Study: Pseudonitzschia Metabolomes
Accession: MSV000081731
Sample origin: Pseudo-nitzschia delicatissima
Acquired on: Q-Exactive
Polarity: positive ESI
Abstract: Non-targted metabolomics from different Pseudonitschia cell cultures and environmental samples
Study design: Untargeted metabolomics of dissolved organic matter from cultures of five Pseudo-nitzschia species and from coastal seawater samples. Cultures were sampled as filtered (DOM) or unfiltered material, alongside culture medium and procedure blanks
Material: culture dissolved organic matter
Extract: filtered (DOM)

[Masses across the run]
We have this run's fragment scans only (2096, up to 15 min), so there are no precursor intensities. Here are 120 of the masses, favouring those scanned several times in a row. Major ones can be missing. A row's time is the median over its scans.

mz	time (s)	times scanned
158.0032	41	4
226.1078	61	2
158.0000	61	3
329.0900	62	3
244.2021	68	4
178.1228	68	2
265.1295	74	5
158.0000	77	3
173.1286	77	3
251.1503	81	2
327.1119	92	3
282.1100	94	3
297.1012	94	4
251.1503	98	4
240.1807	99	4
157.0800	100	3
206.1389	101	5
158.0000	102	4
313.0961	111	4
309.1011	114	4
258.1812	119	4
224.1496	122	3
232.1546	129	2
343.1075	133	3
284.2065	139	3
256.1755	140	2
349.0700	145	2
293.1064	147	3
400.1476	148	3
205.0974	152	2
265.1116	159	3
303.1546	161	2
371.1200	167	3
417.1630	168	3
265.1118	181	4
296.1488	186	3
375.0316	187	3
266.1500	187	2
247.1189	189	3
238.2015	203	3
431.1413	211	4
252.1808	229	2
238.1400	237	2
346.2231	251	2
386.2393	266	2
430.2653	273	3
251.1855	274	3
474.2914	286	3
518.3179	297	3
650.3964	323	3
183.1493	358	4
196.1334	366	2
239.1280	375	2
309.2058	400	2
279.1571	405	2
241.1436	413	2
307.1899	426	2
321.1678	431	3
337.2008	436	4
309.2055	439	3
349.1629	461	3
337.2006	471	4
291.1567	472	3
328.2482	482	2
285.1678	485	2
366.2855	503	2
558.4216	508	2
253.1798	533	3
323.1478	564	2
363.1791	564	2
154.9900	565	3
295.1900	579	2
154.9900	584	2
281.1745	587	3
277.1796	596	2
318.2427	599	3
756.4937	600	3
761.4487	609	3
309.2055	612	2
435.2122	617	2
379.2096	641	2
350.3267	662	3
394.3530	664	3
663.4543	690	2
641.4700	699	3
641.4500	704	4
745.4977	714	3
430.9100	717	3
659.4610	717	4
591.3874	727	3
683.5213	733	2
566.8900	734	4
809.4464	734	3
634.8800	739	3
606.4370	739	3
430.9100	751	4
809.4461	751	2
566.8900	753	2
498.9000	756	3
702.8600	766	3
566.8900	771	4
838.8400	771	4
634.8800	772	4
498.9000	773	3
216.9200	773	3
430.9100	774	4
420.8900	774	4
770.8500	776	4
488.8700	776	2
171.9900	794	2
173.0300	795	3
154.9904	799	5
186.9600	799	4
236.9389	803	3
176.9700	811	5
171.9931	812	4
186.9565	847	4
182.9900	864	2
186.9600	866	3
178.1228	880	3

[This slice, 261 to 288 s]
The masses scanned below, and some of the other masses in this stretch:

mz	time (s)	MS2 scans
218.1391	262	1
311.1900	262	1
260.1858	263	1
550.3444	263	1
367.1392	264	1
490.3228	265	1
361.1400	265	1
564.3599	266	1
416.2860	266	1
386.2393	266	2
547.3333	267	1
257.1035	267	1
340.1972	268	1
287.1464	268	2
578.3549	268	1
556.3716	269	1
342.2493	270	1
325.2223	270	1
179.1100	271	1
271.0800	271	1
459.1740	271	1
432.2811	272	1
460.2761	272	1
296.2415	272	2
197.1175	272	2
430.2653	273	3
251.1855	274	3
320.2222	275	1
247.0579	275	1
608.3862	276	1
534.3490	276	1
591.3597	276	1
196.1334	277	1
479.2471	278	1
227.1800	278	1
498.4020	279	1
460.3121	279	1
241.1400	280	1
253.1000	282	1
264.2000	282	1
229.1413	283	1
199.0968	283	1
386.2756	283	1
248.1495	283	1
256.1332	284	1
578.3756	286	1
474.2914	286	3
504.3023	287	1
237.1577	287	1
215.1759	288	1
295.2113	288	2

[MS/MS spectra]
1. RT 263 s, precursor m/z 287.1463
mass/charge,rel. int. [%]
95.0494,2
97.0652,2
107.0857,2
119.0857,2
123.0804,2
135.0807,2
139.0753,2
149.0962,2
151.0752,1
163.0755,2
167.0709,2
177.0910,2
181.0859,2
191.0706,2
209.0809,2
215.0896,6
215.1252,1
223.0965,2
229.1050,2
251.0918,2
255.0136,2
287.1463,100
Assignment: Ion formula probably C12H24NaO6+. This scan alone may not settle the call. Estimated probability 0.81.
Assigned peaks:
95.0494: C6H7O+
97.0652: C6H9O+
107.0857: C8H11+
119.0857: C9H11+
123.0804: C8H11O+
135.0807: C9H11O+
139.0753: C8H11O2+
149.0962: C10H13O+
151.0752: C9H11O2+
163.0755: C10H11O2+
167.0709: C9H11O3+
177.0910: C11H13O2+
181.0859: C10H13O3+
215.0896: C8H16NaO5+ (loss of C4H8O)
215.1252: C9H20NaO4+ (loss of C3H4O2)
229.1050: C9H18NaO5+ (loss of C3H6O)
287.1463: C12H24NaO6+ precursor

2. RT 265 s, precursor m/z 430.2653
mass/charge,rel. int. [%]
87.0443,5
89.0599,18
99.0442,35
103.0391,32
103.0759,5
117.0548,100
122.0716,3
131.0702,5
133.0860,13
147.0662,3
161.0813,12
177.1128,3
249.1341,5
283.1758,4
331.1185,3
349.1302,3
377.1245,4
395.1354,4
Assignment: [M+NH4]+ of C18H36O10; a weak lead is COCCOCCOCCOCCOCCOCCOCCOCC(=O)OC or something close to it. Estimated probability 0.52. Likely class: Carboxylic acids and derivatives.
Structure candidates for C18H36O10 [M+NH4]+, most likely first:
COCCOCCOCCOCCOCCOCCOCCOCC(=O)OC, p=0.38
COCCOCCOCCOCCOCCOCCOCCOCCC(=O)O, p=0.12
COC(=O)CCOCCOCCOCCOCCOCCOCCOCCO, p=0.07
something else, p=0.43
Assigned peaks:
87.0443: C4H7O2+
89.0599: C4H9O2+
99.0442: C5H7O2+
103.0391: C4H7O3+
103.0759: C5H11O2+
117.0548: C5H9O3+
131.0702: C6H11O3+
133.0860: C6H13O3+
161.0813: C7H13O4+

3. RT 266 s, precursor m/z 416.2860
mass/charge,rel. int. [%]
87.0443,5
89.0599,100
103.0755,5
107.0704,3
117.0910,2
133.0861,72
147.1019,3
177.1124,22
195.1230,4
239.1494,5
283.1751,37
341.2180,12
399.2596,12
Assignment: Likely formula C18H38O9 ([M+NH4]+, ion C18H42NO9+). Estimated probability 0.80. Likely class: Organooxygen compounds.
Structure candidates for C18H38O9 [M+NH4]+, most likely first:
3,6,9,12,15,18,21,24-octaoxahexacosan-1-ol, CCOCCOCCOCCOCCOCCOCCOCCOCCO, p=0.23
something else, p=0.77
Assigned peaks:
87.0443: C4H7O2+
89.0599: C4H9O2+
103.0755: C5H11O2+
133.0861: C6H13O3+
177.1124: C8H17O4+
195.1230: C8H19O5+
239.1494: C10H23O6+
283.1751: C12H27O7+
341.2180: C15H33O8+ (loss of C3H9NO)
399.2596: C18H39O9+ (loss of NH3)

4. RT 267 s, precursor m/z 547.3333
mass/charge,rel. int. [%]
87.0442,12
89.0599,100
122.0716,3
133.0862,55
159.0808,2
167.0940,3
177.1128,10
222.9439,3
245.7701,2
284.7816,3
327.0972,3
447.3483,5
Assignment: Likely dodecaethylene glycol, OCCOCCOCCOCCOCCOCCOCCOCCOCCOCCOCCOCCO (C24H50O13, [M+H]+). Estimated probability 0.83. Likely class: Organooxygen compounds.
Structure candidates for C24H50O13 [M+H]+, most likely first:
dodecaethylene glycol, OCCOCCOCCOCCOCCOCCOCCOCCOCCOCCOCCOCCO, p=0.83
something else, p=0.17
Assigned peaks:
87.0442: C4H7O2+
89.0599: C4H9O2+
133.0862: C6H13O3+
177.1128: C8H17O4+

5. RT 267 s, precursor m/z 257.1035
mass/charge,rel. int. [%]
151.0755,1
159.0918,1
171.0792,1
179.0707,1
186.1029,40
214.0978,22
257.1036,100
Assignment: Likely Lumiflavin, Cc1cc2nc3c(O)nc(=O)nc-3n(C)c2cc1C (C13H12N4O2, [M+H]+). Estimated probability 0.82. Likely class: Pteridines and derivatives.
Structure candidates for C13H12N4O2 [M+H]+, most likely first:
Lumiflavin, Cc1cc2nc3c(O)nc(=O)nc-3n(C)c2cc1C, p=0.82
something else, p=0.18
Assigned peaks:
186.1029: C11H12N3+ (loss of C2HNO2)
214.0978: C12H12N3O+ (loss of HNCO)
257.1036: C13H13N4O2+ precursor

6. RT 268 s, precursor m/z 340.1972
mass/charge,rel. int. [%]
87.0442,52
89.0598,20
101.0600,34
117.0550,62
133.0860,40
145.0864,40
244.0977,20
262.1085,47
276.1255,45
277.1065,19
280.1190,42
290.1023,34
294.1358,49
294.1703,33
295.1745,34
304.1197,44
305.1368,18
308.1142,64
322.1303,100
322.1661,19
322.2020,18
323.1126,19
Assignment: Small ions: 145.0864 C7H13O3+, 133.0860 C6H13O3+, 117.0550 C5H9O3+, 101.0600 C5H9O2+, 89.0598 C4H9O2+, 87.0442 C4H7O2+. Often a marker: 133.0860 (polyethylene glycol unit), 89.0598 (polyethylene glycol unit); isomers are possible. No formula scored well. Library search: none.

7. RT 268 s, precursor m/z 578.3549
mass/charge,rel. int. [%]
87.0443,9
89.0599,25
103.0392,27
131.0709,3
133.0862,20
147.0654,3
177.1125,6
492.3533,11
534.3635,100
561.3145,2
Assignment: Likely formula C27H49N5O7 ([M+Na]+, ion C27H49N5NaO7+). Another ion of the same compound would help confirm this. Estimated probability 0.75.
Assigned peaks:
87.0443: C4H7O2+
103.0392: C4H7O3+
492.3533: C24H47N5NaO4+ (loss of C3H2O3)
534.3635: C26H49N5NaO5+ (loss of CO2)

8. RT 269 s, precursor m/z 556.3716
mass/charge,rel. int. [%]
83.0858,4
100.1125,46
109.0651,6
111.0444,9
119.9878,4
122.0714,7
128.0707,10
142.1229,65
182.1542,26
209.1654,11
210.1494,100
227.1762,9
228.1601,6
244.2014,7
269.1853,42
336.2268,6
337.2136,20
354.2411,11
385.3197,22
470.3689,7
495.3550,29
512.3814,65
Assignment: Appears at about the same time as scan 7, and the two masses fit one molecule, C27H49N5O7, as [M+Na]+ there and [M+H]+ here. So this ion is probably C27H50N5O7+.
Assigned peaks:
83.0858: C6H11+
100.1125: C6H14N+
109.0651: C7H9O+
111.0444: C6H7O2+
122.0714: C6H8N3+
128.0707: C6H10NO2+
142.1229: C8H16NO+
182.1542: C11H20NO+
209.1654: C12H21N2O+
210.1494: C12H20NO2+
227.1762: C12H23N2O2+
228.1601: C12H22NO3+
244.2014: C12H26N3O2+
337.2136: C18H29N2O4+
354.2411: C20H34O5+•
470.3689: C24H48N5O4+ (loss of C3H2O3)
495.3550: C26H47N4O5+ (loss of CH3NO2)
512.3814: C26H50N5O5+ (loss of CO2)

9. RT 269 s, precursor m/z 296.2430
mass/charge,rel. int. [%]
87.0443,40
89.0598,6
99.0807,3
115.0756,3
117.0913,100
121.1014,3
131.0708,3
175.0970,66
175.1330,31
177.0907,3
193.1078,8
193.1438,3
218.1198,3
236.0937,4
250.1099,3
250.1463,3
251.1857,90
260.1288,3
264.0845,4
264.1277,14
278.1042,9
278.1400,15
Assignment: [M+NH4]+ of C14H30O5; best candidate, uncertain: CCOCC(C)OCC(C)OCC(C)OCC(C)O. Estimated probability 0.55. Likely class: Organooxygen compounds.
Structure candidates for C14H30O5 [M+NH4]+, most likely first:
CCOCC(C)OCC(C)OCC(C)OCC(C)O, p=0.55
2-[2-[2-(2-ethoxypropoxy)propoxy]propoxy]propan-1-ol, CCOC(C)COC(C)COC(C)COC(C)CO, p=0.06
something else, p=0.39
Assigned peaks:
87.0443: C4H7O2+
89.0598: C4H9O2+
117.0913: C6H13O2+
251.1857: C12H27O5+ (loss of C2H7N)

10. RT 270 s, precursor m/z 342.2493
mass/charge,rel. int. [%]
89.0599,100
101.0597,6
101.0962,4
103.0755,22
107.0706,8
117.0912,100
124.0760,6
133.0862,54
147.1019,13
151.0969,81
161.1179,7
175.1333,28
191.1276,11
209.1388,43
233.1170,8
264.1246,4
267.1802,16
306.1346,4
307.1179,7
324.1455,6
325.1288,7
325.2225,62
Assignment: Likely formula C15H32O7 ([M+NH4]+, ion C15H36NO7+). Estimated probability 0.94. Likely class: Organooxygen compounds.
Structure candidates for C15H32O7 [M+NH4]+, most likely first:
OCCCOCCCOCCCOCCOCCOCCO (in silico), p=0.06
CC(O)COC(C)COC(C)COCCOCCOCCO (in silico), p=0.04
CC(CO)OCC(C)OCC(C)OCCOCCOCCO (in silico), p=0.04
something else, p=0.86
Assigned peaks:
89.0599: C4H9O2+
101.0597: C5H9O2+
101.0962: C6H13O+
103.0755: C5H11O2+
107.0706: C4H11O3+
117.0912: C6H13O2+
133.0862: C6H13O3+
147.1019: C7H15O3+
151.0969: C6H15O4+
161.1179: C8H17O3+
175.1333: C9H19O3+
209.1388: C9H21O5+
267.1802: C12H27O6+ (loss of C3H9NO)
325.2225: C15H33O7+ (loss of NH3)

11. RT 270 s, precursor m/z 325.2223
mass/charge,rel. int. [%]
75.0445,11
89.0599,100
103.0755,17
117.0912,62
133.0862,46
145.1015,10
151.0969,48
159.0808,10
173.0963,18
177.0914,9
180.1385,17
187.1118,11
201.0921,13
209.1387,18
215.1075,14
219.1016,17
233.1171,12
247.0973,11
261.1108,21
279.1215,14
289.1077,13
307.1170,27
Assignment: Appears at about the same time as scan 10, and together they fit one molecule, C15H32O7, as [M+NH4]+ there and [M+H]+ here. The ion is then C15H33O7+.
Assigned peaks:
75.0445: C3H7O2+
89.0599: C4H9O2+
103.0755: C5H11O2+
117.0912: C6H13O2+
133.0862: C6H13O3+
145.1015: C11H13+
151.0969: C6H15O4+
159.0808: C11H11O+
173.0963: C12H13O+
177.0914: C11H13O2+
209.1387: C9H21O5+

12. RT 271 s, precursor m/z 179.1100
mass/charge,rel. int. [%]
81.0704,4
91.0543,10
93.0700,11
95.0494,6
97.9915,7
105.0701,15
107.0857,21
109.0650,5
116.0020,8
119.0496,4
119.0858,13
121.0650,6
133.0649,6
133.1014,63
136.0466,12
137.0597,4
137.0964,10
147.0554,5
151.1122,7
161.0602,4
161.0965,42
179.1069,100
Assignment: No formula scored well. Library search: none.

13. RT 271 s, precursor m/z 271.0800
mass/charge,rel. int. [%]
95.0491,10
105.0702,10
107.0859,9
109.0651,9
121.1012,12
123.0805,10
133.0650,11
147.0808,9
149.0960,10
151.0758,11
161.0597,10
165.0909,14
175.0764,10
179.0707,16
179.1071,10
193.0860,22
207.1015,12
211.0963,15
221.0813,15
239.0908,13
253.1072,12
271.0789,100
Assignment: Small ions: 151.0758 C9H11O2+, 123.0805 C8H11O+, 109.0651 C7H9O+, 107.0859 C8H11+, 105.0702 C8H9+, 95.0491 C6H7O+. No formula scored well. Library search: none.

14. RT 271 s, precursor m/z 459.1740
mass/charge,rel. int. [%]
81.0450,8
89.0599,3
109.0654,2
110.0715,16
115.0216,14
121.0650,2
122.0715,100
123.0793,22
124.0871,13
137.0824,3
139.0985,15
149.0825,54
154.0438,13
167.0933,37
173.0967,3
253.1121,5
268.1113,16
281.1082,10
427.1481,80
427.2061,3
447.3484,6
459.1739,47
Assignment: Mass differences fit CH4O to 427.1481. Small ions: 149.0825 C7H9N4+, 124.0871 C6H10N3+, 122.0715 C6H8N3+, 110.0715 C5H8N3+, 81.0450 C4H5N2+. Often a marker: 110.0715 (histidine immonium); isomers are possible. No formula scored well. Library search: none.

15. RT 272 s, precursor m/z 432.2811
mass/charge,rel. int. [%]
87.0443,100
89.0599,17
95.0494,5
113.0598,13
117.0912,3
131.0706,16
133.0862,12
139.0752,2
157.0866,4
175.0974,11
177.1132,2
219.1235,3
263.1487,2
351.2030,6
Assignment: Likely Nonaethylene glycol, OCCOCCOCCOCCOCCOCCOCCOCCOCCO (C18H38O10, [M+NH4]+). Estimated probability 0.70. Likely class: Organooxygen compounds.
Structure candidates for C18H38O10 [M+NH4]+, most likely first:
Nonaethylene glycol, OCCOCCOCCOCCOCCOCCOCCOCCOCCO, p=0.70
something else, p=0.30
Assigned peaks:
87.0443: C4H7O2+
89.0599: C4H9O2+
95.0494: C6H7O+
113.0598: C6H9O2+
131.0706: C6H11O3+
133.0862: C6H13O3+
175.0974: C8H15O4+
351.2030: C16H31O8+

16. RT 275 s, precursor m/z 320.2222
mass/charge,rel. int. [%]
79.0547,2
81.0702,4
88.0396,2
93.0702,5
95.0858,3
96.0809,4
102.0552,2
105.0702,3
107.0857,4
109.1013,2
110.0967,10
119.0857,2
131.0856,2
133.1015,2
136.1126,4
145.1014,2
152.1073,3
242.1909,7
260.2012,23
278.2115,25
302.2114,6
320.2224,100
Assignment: Composition C19H30NO3+; not identified further. Estimated probability 1.00.
Assigned peaks:
79.0547: C6H7+
81.0702: C6H9+
88.0396: C3H6NO2+
93.0702: C7H9+
95.0858: C7H11+
96.0809: C6H10N+
102.0552: C4H8NO2+
105.0702: C8H9+
107.0857: C8H11+
109.1013: C8H13+
110.0967: C7H12N+
119.0857: C9H11+
131.0856: C10H11+
133.1015: C10H13+
136.1126: C9H14N+
145.1014: C11H13+
152.1073: C9H14NO+
242.1909: C17H24N+ (loss of C2H6O3)
260.2012: C17H26NO+ (loss of C2H4O2)
278.2115: C17H28NO2+ (loss of C2H2O)
302.2114: C19H28NO2+ (loss of H2O)
320.2224: C19H30NO3+ precursor

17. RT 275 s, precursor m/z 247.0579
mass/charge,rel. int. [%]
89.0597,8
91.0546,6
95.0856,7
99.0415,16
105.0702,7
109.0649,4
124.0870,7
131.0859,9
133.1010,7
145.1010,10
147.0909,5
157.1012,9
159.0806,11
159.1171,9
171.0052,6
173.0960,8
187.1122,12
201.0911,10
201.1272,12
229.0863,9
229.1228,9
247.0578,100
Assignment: Likely formula C11H12O5 ([M+Na]+, ion C11H12NaO5+).

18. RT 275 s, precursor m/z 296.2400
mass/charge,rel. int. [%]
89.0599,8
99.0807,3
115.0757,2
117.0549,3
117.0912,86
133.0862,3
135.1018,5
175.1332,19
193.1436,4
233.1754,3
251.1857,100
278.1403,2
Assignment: Small ions: 89.0599 C4H9O2+. No formula scored well. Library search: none.

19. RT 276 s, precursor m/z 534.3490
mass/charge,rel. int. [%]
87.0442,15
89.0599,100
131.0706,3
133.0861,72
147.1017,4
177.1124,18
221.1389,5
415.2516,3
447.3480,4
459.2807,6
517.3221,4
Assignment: Likely formula C23H48O12 ([M+NH4]+, ion C23H52NO12+). Estimated probability 0.99. Likely class: Organooxygen compounds.
Assigned peaks:
87.0442: C4H7O2+
89.0599: C4H9O2+
133.0861: C6H13O3+
147.1017: C7H15O3+
177.1124: C8H17O4+
221.1389: C10H21O5+
459.2807: C20H43O11+ (loss of C3H9NO)

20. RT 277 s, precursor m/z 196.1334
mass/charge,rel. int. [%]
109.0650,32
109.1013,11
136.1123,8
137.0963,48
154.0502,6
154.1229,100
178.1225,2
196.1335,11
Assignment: Composition C11H18NO2+; not identified further. Estimated probability 1.00.
Assigned peaks:
109.0650: C7H9O+ (loss of C4H9NO)
109.1013: C8H13+ (loss of C3H5NO2)
136.1123: C9H14N+ (loss of C2H4O2)
137.0963: C9H13O+ (loss of C2H5NO)
154.1229: C9H16NO+ (loss of C2H2O)
196.1335: C11H18NO2+ precursor

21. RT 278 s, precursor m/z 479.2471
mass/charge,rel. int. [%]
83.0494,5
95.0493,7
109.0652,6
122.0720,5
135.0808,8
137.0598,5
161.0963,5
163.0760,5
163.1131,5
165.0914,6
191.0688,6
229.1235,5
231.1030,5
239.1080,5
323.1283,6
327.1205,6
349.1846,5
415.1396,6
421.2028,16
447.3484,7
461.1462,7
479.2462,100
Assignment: Likely formula C20H40O11 ([M+Na]+, ion C20H40NaO11+). Another ion of the same compound would help confirm this. Estimated probability 0.92.
Assigned peaks:
83.0494: C5H7O+
95.0493: C6H7O+
109.0652: C7H9O+
122.0720: C8H10O+•
135.0808: C9H11O+
137.0598: C8H9O2+
161.0963: C11H13O+
163.0760: C10H11O2+
165.0914: C10H13O2+
229.1235: C15H17O2+
349.1846: C14H30NaO8+
479.2462: C20H40NaO11+ precursor

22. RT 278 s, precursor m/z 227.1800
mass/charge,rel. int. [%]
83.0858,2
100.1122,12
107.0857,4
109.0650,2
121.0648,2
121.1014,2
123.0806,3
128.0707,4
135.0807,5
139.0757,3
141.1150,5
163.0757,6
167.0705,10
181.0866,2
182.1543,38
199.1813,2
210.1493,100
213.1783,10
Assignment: No formula scored well. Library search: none.

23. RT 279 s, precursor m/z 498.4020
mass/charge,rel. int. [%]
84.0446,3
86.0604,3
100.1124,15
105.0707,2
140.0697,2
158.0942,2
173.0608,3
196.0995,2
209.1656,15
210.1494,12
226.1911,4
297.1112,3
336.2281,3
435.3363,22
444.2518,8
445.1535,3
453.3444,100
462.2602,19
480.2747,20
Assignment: Mass differences fit C2H7N to 453.3444. Small ions: 100.1124 C6H14N+. No formula scored well. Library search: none.

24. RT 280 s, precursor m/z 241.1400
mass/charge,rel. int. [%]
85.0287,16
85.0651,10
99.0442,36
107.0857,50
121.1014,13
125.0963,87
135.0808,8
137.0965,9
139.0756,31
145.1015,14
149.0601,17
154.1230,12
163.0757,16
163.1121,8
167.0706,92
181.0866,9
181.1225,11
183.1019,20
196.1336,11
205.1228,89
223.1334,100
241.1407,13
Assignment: Small ions: 85.0651 C5H9O+. No formula scored well. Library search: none.

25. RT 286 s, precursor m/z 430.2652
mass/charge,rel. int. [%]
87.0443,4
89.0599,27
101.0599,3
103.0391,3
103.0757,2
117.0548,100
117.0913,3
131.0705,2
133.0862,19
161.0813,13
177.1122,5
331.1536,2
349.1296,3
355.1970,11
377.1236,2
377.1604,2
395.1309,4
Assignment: [M+NH4]+ of C18H36O10; a weak lead is COCCOCCOCCOCCOCCOCCOCCOCC(=O)OC or something close to it. Estimated probability 0.52. Likely class: Carboxylic acids and derivatives.
Structure candidates for C18H36O10 [M+NH4]+, most likely first:
COCCOCCOCCOCCOCCOCCOCCOCC(=O)OC, p=0.38
COCCOCCOCCOCCOCCOCCOCCOCCC(=O)O, p=0.12
COC(=O)CCOCCOCCOCCOCCOCCOCCOCCO, p=0.07
something else, p=0.43
Assigned peaks:
89.0599: C4H9O2+
117.0548: C5H9O3+
133.0862: C6H13O3+
161.0813: C7H13O4+
177.1122: C8H17O4+
355.1970: C15H31O9+ (loss of C3H9NO)

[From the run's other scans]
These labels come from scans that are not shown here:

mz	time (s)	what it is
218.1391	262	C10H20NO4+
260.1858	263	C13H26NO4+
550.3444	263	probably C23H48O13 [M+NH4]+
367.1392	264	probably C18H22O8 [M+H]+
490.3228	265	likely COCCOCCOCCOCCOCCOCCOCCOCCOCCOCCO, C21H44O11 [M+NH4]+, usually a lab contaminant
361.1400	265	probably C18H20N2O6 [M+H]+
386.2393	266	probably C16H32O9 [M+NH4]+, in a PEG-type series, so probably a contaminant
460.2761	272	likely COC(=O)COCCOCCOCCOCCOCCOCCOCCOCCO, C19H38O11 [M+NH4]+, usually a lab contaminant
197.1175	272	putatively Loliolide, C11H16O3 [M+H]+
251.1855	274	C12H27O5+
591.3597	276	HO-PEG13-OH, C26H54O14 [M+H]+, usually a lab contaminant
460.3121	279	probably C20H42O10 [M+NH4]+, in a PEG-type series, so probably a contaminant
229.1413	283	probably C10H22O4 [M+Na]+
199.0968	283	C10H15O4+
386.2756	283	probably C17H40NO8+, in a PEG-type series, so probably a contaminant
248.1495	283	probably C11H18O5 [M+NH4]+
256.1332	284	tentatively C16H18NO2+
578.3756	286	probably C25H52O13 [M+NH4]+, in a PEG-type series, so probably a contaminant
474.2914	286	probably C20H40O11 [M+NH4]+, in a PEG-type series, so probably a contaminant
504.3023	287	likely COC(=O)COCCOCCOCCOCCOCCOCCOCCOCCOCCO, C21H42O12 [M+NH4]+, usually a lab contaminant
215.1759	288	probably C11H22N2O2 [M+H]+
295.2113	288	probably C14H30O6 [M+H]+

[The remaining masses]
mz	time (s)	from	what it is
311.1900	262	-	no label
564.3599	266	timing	probably [M+NH4]+ of the molecule that gives 547.3333 (likely dodecaethylene glycol), usually a lab contaminant
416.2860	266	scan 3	probably C18H38O9 [M+NH4]+, in a PEG-type series, so probably a contaminant
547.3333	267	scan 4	likely dodecaethylene glycol, C24H50O13 [M+H]+, usually a lab contaminant
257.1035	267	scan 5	likely Lumiflavin, C13H12N4O2 [M+H]+
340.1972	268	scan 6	no label
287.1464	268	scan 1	tentatively C12H24NaO6+
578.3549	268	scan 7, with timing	probably [M+Na]+ of the molecule that gives 556.3716 (C27H49N5O7)
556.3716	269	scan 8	probably C27H49N5O7 [M+H]+
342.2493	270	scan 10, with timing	probably [M+NH4]+ of the molecule that gives 325.2223 (C15H32O7)
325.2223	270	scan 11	probably C15H32O7 [M+H]+
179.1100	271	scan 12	no label
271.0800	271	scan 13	no label
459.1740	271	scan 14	no label
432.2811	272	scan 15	likely Nonaethylene glycol, C18H38O10 [M+NH4]+, usually a lab contaminant
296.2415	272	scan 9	tentatively CCOCC(C)OCC(C)OCC(C)OCC(C)O, C14H30O5 [M+NH4]+, usually a lab contaminant
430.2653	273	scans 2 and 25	tentatively COCCOCCOCCOCCOCCOCCOCCOCC(=O)OC or an isomer, C18H36O10 [M+NH4]+, usually a lab contaminant
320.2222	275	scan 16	C19H30NO3+
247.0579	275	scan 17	probably C11H12O5 [M+Na]+
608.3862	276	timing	probably [M+NH4]+ of the molecule that gives 591.3597 (HO-PEG13-OH), usually a lab contaminant
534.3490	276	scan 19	probably C23H48O12 [M+NH4]+, in a PEG-type series, so probably a contaminant
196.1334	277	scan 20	C11H18NO2+
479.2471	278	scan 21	probably C20H40O11 [M+Na]+
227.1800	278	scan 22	no label
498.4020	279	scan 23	no label
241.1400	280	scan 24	no label
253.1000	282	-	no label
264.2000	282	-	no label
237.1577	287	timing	probably [M+Na]+ of the molecule that gives 215.1759 (C11H22N2O2)

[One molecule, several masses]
- At 267 s, 2 masses probably come from one molecule, likely dodecaethylene glycol (C24H50O13), usually a lab contaminant: 547.3333 [M+H]+ and 564.3599 [M+NH4]+.
- At 269 s, 2 masses probably come from one molecule, C27H49N5O7: 556.3716 [M+H]+ and 578.3549 [M+Na]+.
- At 270 s, 2 masses probably come from one molecule, C15H32O7: 325.2223 [M+H]+ and 342.2493 [M+NH4]+.
- At 276 s, 2 masses probably come from one molecule, HO-PEG13-OH (C26H54O14), usually a lab contaminant: 591.3597 [M+H]+ and 608.3862 [M+NH4]+.
- At 288 s, 2 masses probably come from one molecule, C11H22N2O2: 215.1759 [M+H]+ and 237.1577 [M+Na]+.